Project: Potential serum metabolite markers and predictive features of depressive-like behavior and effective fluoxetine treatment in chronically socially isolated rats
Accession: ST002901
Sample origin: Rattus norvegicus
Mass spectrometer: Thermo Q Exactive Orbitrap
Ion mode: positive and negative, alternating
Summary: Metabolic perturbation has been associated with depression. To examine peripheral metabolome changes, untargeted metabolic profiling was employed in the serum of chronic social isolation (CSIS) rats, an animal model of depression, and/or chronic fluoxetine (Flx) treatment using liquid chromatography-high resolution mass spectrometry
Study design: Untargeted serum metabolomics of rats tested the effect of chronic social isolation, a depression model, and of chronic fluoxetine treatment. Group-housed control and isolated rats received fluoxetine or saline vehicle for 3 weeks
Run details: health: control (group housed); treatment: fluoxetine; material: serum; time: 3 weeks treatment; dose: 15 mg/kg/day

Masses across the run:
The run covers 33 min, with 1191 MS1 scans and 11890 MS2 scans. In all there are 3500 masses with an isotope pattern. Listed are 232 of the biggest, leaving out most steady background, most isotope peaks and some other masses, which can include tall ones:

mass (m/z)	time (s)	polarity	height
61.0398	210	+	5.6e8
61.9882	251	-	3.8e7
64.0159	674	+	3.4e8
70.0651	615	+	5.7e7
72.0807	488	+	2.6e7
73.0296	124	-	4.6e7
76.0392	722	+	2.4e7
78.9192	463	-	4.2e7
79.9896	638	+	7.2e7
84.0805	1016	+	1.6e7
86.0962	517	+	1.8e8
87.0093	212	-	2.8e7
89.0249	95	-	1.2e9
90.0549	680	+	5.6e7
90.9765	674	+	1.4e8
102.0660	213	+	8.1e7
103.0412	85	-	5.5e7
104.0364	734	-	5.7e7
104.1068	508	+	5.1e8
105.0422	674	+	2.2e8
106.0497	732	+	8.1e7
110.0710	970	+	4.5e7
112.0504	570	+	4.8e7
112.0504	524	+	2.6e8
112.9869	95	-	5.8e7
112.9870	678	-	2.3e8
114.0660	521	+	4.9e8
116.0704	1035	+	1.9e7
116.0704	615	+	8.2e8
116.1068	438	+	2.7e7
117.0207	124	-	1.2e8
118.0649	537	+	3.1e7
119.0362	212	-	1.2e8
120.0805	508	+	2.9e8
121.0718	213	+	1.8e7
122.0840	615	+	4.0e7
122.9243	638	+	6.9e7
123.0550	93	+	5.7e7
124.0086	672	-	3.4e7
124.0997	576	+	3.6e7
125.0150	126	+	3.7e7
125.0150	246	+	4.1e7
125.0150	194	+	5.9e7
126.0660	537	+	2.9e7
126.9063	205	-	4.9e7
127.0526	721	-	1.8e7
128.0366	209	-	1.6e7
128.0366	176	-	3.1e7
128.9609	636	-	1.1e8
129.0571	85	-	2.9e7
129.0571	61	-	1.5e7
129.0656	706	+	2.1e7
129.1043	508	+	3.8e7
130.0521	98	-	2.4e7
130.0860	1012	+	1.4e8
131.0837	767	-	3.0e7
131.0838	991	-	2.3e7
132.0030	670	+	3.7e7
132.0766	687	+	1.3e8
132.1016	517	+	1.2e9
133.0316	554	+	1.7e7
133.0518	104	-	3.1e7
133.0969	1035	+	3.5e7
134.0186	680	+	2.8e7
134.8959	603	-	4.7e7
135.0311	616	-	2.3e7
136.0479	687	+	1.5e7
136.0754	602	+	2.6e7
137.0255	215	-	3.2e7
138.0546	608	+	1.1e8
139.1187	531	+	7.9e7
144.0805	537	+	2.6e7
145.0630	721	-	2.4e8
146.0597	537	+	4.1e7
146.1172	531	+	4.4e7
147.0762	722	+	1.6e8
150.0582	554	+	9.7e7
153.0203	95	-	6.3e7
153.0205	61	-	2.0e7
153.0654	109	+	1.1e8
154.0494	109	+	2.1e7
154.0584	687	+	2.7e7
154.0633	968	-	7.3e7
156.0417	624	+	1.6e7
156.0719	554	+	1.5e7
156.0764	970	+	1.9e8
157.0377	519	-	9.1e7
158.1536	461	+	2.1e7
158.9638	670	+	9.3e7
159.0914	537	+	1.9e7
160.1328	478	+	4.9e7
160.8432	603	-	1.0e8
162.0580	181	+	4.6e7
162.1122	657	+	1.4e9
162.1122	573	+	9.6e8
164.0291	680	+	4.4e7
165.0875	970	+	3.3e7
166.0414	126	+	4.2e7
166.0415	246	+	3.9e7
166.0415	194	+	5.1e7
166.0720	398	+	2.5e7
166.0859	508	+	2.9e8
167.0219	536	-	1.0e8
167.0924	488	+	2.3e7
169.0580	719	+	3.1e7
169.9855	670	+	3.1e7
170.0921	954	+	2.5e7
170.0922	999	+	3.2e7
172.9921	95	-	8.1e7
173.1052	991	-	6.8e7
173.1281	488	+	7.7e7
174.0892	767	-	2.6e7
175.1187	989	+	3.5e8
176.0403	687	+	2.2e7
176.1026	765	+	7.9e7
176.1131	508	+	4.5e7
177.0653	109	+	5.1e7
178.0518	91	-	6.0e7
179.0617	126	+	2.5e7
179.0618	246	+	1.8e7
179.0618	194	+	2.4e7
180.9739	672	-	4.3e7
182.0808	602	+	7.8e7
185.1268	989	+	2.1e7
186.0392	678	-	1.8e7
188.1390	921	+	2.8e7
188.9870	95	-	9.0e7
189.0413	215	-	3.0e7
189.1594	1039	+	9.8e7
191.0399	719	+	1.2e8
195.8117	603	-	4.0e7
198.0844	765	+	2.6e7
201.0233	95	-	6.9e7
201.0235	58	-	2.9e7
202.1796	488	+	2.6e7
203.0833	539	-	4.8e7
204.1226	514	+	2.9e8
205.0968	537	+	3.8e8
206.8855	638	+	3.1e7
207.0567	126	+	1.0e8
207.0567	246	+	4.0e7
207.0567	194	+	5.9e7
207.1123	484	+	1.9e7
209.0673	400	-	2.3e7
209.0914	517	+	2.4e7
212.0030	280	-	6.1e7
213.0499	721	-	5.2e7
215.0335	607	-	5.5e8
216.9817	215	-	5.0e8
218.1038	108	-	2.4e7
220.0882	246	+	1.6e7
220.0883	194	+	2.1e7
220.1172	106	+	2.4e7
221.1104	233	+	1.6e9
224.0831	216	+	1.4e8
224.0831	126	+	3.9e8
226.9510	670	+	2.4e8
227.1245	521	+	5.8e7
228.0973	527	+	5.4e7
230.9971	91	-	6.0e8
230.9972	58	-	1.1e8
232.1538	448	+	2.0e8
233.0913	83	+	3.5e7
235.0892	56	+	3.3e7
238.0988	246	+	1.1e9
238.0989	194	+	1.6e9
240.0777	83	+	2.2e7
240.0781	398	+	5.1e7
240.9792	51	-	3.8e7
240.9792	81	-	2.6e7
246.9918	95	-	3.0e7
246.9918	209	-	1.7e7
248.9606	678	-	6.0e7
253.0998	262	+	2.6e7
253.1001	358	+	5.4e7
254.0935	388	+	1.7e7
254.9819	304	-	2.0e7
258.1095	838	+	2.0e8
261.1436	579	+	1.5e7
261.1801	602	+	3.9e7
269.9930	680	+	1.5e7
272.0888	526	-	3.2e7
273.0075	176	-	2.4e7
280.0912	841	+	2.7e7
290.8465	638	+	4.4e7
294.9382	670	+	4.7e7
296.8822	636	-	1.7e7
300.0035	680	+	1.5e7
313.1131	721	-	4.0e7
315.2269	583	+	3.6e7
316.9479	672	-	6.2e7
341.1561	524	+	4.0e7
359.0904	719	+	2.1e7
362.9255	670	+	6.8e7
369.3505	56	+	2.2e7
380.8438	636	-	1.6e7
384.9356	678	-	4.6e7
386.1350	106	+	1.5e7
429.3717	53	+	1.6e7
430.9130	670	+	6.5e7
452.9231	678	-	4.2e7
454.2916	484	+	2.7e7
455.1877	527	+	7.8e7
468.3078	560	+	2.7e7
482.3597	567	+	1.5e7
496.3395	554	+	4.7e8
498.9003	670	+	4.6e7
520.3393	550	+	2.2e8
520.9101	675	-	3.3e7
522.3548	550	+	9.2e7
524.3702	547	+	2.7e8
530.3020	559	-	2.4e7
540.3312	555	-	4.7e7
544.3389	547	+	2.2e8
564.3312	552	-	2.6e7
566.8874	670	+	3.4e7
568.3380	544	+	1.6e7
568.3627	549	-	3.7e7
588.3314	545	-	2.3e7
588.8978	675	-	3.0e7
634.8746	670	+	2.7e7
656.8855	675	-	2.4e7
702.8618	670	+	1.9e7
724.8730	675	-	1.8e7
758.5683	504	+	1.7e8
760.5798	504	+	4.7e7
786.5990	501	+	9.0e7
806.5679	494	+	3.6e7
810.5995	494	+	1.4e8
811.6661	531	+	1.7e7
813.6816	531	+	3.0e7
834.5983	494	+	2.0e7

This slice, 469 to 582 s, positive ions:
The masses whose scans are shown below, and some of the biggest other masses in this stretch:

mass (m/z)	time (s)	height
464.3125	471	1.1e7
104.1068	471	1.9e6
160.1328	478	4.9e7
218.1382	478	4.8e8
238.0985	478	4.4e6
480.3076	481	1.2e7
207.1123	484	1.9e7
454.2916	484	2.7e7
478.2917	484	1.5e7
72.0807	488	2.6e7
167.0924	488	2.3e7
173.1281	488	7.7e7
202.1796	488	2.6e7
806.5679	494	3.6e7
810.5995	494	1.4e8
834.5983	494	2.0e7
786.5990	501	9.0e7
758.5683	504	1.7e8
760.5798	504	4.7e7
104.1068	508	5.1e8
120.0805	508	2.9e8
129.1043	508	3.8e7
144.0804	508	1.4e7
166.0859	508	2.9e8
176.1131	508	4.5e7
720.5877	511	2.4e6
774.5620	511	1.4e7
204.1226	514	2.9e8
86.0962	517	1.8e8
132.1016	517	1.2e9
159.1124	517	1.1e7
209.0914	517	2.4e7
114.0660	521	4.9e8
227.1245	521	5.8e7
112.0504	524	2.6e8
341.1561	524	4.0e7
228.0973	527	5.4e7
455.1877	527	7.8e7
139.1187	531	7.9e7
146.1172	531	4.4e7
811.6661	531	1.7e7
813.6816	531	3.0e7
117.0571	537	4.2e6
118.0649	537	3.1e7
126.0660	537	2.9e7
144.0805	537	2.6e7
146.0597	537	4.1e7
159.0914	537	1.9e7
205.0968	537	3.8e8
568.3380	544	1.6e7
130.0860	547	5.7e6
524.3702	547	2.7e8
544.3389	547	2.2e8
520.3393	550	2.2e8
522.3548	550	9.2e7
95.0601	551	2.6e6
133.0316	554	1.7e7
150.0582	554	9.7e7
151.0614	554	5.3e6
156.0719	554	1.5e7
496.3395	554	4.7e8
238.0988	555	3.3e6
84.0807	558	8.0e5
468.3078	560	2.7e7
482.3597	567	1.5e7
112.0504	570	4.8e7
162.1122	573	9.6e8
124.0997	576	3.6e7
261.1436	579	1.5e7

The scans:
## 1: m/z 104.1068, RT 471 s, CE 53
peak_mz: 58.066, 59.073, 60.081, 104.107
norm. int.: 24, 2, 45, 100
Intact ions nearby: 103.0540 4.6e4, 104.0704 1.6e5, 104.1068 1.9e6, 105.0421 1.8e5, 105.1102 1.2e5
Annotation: Composition C5H14NO+; not identified further. (p = 1.00) Likely class: Organonitrogen compounds. Possibly formed in the source.

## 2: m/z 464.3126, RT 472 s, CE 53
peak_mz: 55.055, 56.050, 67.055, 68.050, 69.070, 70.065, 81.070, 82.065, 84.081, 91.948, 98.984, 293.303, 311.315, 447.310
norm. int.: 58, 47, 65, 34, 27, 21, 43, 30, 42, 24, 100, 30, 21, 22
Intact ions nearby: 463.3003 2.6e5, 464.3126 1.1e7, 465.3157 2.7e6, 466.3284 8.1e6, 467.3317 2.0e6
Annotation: Composition C23H47NO6P+; not identified further. This ion alone may not settle the call. (p = 0.95)

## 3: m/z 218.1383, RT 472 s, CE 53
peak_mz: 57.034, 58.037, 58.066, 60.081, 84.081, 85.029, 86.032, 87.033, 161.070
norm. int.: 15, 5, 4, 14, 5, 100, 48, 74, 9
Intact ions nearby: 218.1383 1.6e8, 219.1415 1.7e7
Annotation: Composition C10H20NO4+; not identified further. (p = 1.00) Likely class: Fatty Acyls.

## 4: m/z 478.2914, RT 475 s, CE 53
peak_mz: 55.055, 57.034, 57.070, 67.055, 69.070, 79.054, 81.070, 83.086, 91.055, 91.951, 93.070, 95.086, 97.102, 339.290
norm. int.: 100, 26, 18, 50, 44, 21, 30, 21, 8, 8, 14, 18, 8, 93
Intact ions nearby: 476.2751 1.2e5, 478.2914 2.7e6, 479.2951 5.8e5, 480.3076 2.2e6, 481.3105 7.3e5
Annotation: Composition C23H45NO7P+; not identified further. (p = 0.92)

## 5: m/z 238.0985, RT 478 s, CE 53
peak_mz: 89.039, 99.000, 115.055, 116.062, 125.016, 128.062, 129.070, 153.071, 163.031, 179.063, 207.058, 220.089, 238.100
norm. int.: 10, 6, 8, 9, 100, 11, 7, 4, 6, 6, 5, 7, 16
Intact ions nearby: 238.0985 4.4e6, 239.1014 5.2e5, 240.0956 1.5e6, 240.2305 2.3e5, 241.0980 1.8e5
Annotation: Neutral formula C13H16ClNO ([M+H]+); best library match Ketamine, SMILES CNC1(c2ccccc2Cl)CCCCC1=O.

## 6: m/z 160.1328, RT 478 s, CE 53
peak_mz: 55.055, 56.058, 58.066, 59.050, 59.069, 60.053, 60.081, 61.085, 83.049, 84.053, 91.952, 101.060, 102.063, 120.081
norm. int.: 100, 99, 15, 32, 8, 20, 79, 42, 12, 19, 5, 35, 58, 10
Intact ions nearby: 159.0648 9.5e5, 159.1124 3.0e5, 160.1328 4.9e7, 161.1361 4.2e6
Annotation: Composition C8H18NO2+; not identified further. (p = 1.00)

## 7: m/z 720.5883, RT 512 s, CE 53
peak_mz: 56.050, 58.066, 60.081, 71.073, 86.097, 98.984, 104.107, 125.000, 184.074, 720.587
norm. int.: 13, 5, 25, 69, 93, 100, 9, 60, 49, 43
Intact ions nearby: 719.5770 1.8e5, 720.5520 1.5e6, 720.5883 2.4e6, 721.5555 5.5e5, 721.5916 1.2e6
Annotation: Candidate ion formulas, none certain: C40H83NO7P+, score 0.81; C45H79NNaO4+, score 0.13. The first would be C40H82NO7P as [M+H]+.

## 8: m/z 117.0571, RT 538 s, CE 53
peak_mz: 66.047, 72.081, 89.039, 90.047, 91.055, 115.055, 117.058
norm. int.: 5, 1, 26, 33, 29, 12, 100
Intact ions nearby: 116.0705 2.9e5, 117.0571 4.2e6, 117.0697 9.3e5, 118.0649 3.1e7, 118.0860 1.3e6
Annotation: Neutral losses: HCN to 90.047.

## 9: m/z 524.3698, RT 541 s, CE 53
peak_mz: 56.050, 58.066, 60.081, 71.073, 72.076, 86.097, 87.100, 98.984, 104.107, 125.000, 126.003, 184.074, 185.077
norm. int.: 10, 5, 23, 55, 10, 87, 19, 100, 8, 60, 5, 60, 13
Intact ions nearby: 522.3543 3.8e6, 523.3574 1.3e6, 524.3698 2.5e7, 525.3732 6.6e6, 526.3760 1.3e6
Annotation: Fragments are those of a lysophosphatidylcholine. Mass fits LPC 18:0, C26H54NO7P, as [M+H]+.

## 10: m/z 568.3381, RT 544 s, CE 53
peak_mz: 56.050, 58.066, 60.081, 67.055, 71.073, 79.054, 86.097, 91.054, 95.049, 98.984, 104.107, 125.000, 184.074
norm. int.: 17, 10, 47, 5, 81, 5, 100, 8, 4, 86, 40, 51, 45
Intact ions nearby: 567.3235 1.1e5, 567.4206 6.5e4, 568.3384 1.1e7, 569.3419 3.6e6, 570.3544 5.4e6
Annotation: Level 3: LPC 22:6 | C30H50NO7P | [M+H]+.

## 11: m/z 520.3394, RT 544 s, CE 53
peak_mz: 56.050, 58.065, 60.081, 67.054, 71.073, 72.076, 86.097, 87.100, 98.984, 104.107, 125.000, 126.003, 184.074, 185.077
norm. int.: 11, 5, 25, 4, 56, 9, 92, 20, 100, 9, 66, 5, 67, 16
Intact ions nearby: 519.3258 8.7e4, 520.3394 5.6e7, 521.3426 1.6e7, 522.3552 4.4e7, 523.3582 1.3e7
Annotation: [M+H]+ of LPC 18:2, C26H50NO7P (rule-based lipid annotation).

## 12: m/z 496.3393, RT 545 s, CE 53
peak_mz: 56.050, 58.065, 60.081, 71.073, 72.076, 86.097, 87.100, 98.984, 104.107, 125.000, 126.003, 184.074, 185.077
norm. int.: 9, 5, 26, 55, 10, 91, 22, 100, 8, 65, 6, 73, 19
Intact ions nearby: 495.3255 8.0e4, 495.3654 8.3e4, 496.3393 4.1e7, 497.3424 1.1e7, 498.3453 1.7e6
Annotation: LPC 16:0, C24H50NO7P, [M+H]+; lysophosphatidylcholine by its class-specific fragments.

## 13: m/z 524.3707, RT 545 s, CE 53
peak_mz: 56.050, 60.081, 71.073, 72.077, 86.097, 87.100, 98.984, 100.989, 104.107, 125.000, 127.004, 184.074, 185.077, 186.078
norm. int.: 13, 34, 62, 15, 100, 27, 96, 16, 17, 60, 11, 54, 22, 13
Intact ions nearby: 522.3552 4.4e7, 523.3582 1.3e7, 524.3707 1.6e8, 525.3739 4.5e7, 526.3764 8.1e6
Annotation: LPC 18:0, C26H54NO7P, [M+H]+; lysophosphatidylcholine by its class-specific fragments.

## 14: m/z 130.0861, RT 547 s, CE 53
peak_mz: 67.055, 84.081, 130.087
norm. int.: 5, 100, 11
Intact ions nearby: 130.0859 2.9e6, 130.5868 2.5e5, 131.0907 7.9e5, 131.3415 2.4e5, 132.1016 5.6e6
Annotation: C6H11NO2, seen as [M+H]+. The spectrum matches Pipecolic acid, O=C(O)C1CCCCN1 (MSI level 2).

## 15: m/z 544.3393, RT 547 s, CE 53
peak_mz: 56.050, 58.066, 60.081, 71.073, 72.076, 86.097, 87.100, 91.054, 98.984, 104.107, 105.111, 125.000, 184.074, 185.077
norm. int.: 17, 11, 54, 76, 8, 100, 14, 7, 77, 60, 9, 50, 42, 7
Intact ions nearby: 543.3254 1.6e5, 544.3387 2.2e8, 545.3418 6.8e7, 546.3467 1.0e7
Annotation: Fragments are those of a lysophosphatidylcholine. Mass fits LPC 20:4, C28H50NO7P, as [M+H]+.

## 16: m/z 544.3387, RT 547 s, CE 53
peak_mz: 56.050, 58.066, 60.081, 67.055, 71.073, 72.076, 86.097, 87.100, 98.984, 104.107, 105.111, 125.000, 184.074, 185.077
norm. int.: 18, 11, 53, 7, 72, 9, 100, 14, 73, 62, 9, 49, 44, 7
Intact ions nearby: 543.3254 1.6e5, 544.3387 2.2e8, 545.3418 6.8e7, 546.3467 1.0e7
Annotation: [M+H]+ of LPC 20:4, C28H50NO7P (rule-based lipid annotation). Double-bond position and branching are not determined.

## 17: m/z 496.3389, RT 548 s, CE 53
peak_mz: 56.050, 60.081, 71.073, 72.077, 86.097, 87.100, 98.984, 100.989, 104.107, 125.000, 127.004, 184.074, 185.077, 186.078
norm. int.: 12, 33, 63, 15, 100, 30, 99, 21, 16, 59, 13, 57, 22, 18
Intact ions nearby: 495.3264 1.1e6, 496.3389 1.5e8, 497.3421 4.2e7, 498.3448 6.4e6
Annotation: LPC 16:0, C24H50NO7P, [M+H]+; lysophosphatidylcholine by its class-specific fragments. Branching and the place of the chain on the backbone are not determined.

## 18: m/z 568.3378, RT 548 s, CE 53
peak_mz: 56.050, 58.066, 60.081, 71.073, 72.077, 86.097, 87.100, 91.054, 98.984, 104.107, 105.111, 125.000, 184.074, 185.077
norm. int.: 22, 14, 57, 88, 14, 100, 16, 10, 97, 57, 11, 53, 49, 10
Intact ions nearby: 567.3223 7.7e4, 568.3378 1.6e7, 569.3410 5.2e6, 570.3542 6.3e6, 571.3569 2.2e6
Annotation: Lipid: LPC 22:6 (C30H50NO7P, [M+H]+).

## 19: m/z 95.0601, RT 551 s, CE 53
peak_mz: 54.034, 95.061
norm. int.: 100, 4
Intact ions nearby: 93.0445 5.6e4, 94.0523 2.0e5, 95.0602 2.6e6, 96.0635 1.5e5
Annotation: Composition C5H7N2+; not identified further. (p = 1.00)

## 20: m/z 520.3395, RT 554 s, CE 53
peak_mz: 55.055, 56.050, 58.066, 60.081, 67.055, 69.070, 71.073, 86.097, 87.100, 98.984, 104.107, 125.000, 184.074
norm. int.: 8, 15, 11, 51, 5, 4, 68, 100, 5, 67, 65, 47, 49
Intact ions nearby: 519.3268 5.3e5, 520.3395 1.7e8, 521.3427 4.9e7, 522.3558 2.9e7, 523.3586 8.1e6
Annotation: LPC 18:2, C26H50NO7P, [M+H]+; lysophosphatidylcholine by its class-specific fragments.

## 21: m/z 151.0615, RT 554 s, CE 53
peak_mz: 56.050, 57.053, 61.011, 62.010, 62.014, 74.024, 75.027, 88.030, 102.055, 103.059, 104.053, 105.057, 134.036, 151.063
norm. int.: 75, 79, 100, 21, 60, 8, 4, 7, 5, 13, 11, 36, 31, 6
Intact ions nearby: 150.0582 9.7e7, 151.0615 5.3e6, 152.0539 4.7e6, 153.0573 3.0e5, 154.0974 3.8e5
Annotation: Neutral losses: NH3 to 134.036, CH2O2 to 105.057, CH4S to 103.059. [M+H]+ of C5H11NO2S, probably Methionine, CSCCC(N)C(=O)O. The selected precursor is its M+1 isotope peak. (p = 0.86)

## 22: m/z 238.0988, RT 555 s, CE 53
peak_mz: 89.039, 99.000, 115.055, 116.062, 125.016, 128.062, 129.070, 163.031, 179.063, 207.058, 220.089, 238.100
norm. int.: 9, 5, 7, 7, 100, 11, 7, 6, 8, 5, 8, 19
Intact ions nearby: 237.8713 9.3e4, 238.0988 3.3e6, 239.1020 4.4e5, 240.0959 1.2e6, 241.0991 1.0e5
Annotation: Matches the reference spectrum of Ketamine. Formula C13H16ClNO, ion [M+H]+, structure CNC1(c2ccccc2Cl)CCCCC1=O. Compound class: Benzenoids / Benzene and substituted derivatives.

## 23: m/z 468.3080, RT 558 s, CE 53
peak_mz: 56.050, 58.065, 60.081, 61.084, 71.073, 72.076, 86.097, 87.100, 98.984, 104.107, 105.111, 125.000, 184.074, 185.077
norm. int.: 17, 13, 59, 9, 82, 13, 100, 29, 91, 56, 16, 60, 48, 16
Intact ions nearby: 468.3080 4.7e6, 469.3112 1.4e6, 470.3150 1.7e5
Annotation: Fragments are those of a lysophosphatidylcholine. Mass fits LPC 14:0, C22H46NO7P, as [M+H]+.

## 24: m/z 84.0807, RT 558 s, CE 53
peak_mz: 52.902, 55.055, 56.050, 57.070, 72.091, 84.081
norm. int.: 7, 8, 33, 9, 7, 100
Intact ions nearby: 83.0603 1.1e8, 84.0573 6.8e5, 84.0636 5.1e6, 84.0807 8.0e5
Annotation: Neutral losses: C2H4 to 56.050. Ion C5H10N+, likely [M+H]+ of C5H9N; structure open. (p = 0.83) The spectrum may be mixed.
Possible structures for C5H9N [M+H]+ (probability): Pentanenitrile, CCCCC#N: 0.37; 2-methyl-1-azabicyclo[1.1.1]pentane, CC1C2CN1C2: 0.10; 2-methyl-1-pyrroline, CC1=NCCC1: 0.09; other: 0.44

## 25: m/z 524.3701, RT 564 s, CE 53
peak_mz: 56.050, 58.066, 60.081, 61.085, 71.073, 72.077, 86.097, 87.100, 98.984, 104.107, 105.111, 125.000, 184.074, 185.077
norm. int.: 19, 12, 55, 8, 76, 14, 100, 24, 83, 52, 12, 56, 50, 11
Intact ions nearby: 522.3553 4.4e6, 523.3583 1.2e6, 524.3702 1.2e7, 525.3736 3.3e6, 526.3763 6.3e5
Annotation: Level 3: LPC 18:0 | C26H54NO7P | [M+H]+. The spectrum gives chain length, not branching or attachment site.

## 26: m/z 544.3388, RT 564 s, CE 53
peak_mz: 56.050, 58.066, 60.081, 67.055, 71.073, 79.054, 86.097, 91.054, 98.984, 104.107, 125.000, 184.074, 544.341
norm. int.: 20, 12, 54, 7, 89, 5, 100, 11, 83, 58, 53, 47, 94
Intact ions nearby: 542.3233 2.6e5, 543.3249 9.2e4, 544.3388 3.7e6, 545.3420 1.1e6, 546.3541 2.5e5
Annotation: Composition C28H51NO7P+; not identified further. (p = 0.99)

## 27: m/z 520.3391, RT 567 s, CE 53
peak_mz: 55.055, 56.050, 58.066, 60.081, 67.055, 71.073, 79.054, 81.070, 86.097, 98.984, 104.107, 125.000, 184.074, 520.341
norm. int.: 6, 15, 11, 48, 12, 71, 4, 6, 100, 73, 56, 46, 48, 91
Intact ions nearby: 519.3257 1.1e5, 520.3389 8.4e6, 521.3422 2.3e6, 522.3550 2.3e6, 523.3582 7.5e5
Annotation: LPC 18:2, C26H50NO7P, [M+H]+; lysophosphatidylcholine by its class-specific fragments.

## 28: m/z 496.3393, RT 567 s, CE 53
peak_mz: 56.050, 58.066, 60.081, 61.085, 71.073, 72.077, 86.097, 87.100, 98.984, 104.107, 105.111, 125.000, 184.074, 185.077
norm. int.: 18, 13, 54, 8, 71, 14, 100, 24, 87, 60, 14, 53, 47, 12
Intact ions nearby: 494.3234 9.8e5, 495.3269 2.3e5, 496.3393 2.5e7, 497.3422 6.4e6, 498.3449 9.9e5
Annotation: Lipid: LPC 16:0 (C24H50NO7P, [M+H]+).

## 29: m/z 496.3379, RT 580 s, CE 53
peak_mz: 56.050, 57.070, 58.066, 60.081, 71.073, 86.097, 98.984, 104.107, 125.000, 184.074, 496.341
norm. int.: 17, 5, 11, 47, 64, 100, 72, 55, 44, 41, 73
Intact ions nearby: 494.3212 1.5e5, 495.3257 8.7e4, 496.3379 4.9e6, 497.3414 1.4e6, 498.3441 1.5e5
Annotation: Lipid: LPC 16:0 (C24H50NO7P, [M+H]+).

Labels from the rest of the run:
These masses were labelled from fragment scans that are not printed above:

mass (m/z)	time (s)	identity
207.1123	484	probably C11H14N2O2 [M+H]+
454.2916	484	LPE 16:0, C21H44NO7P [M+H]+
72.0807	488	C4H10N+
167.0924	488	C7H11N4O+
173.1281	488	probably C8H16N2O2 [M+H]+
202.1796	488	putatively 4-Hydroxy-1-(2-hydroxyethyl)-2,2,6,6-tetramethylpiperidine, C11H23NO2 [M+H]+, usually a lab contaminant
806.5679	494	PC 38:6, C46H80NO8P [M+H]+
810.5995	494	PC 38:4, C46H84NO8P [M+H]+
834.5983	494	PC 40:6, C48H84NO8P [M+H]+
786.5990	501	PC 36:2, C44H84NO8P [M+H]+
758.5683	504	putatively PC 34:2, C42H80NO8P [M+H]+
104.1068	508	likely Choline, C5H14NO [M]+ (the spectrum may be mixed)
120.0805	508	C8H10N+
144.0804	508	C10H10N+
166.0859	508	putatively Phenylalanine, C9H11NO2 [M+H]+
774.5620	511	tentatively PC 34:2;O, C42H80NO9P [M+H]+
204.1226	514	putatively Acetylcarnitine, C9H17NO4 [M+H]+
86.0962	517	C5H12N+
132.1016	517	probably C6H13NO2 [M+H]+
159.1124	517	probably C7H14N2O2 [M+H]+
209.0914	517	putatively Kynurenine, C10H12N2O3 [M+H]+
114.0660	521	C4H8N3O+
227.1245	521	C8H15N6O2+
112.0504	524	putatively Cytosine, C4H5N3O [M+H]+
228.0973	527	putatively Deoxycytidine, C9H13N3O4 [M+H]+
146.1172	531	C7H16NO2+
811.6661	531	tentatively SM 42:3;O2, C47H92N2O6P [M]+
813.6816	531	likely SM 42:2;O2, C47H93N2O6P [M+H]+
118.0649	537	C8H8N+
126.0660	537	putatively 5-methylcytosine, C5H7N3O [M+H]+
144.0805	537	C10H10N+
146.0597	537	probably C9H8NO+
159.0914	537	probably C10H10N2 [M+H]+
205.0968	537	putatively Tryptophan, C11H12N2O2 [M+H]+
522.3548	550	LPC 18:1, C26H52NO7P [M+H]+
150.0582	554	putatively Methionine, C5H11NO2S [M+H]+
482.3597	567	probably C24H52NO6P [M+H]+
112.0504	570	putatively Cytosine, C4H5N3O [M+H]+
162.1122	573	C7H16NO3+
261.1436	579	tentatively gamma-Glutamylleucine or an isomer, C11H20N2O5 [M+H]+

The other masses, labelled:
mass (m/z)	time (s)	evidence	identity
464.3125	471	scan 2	probably C23H47NO6P+
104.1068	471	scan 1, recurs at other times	C5H14NO+ (perhaps background, or a peak's tail)
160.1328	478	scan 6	C8H18NO2+
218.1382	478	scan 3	C10H20NO4+
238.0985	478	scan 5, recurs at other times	putatively Ketamine, C13H16ClNO [M+H]+ (perhaps background, or a peak's tail)
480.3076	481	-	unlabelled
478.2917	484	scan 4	C23H45NO7P+
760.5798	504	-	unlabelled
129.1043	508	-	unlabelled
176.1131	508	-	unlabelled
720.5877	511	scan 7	unlabelled
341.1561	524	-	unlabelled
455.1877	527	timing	probably [2M+H]+ of the molecule that gives 228.0973 (putatively Deoxycytidine)
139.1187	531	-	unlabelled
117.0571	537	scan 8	unlabelled
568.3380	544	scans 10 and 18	LPC 22:6, C30H50NO7P [M+H]+
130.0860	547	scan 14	putatively Pipecolic acid, C6H11NO2 [M+H]+
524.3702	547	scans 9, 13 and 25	LPC 18:0, C26H54NO7P [M+H]+
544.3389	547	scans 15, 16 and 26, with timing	LPC 20:4, C28H50NO7P [M+H]+, though it may just be [M+Na]+ of the molecule that gives 522.3548 (LPC 18:1)
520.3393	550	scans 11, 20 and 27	LPC 18:2, C26H50NO7P [M+H]+
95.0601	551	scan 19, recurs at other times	C5H7N2+ (perhaps background, or a peak's tail)
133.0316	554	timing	probably [M+H-NH3]+ of the molecule that gives 150.0582 (putatively Methionine)
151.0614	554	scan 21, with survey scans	probably an isotope peak of 150.0582
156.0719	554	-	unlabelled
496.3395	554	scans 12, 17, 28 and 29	LPC 16:0, C24H50NO7P [M+H]+
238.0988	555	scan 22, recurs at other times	putatively Ketamine, C13H16ClNO [M+H]+ (perhaps background, or a peak's tail)
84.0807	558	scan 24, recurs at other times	probably C5H9N [M+H]+ (the spectrum may be mixed) (perhaps background, or a peak's tail)
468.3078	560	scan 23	LPC 14:0, C22H46NO7P [M+H]+
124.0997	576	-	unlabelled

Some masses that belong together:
- At 527 s, 2 masses probably come from one molecule, putatively Deoxycytidine (C9H13N3O4): 228.0973 [M+H]+ and 455.1877 [2M+H]+.
- At 554 s, 2 masses probably come from one molecule, putatively Methionine (C5H11NO2S): 150.0582 [M+H]+ and 133.0316 [M+H-NH3]+.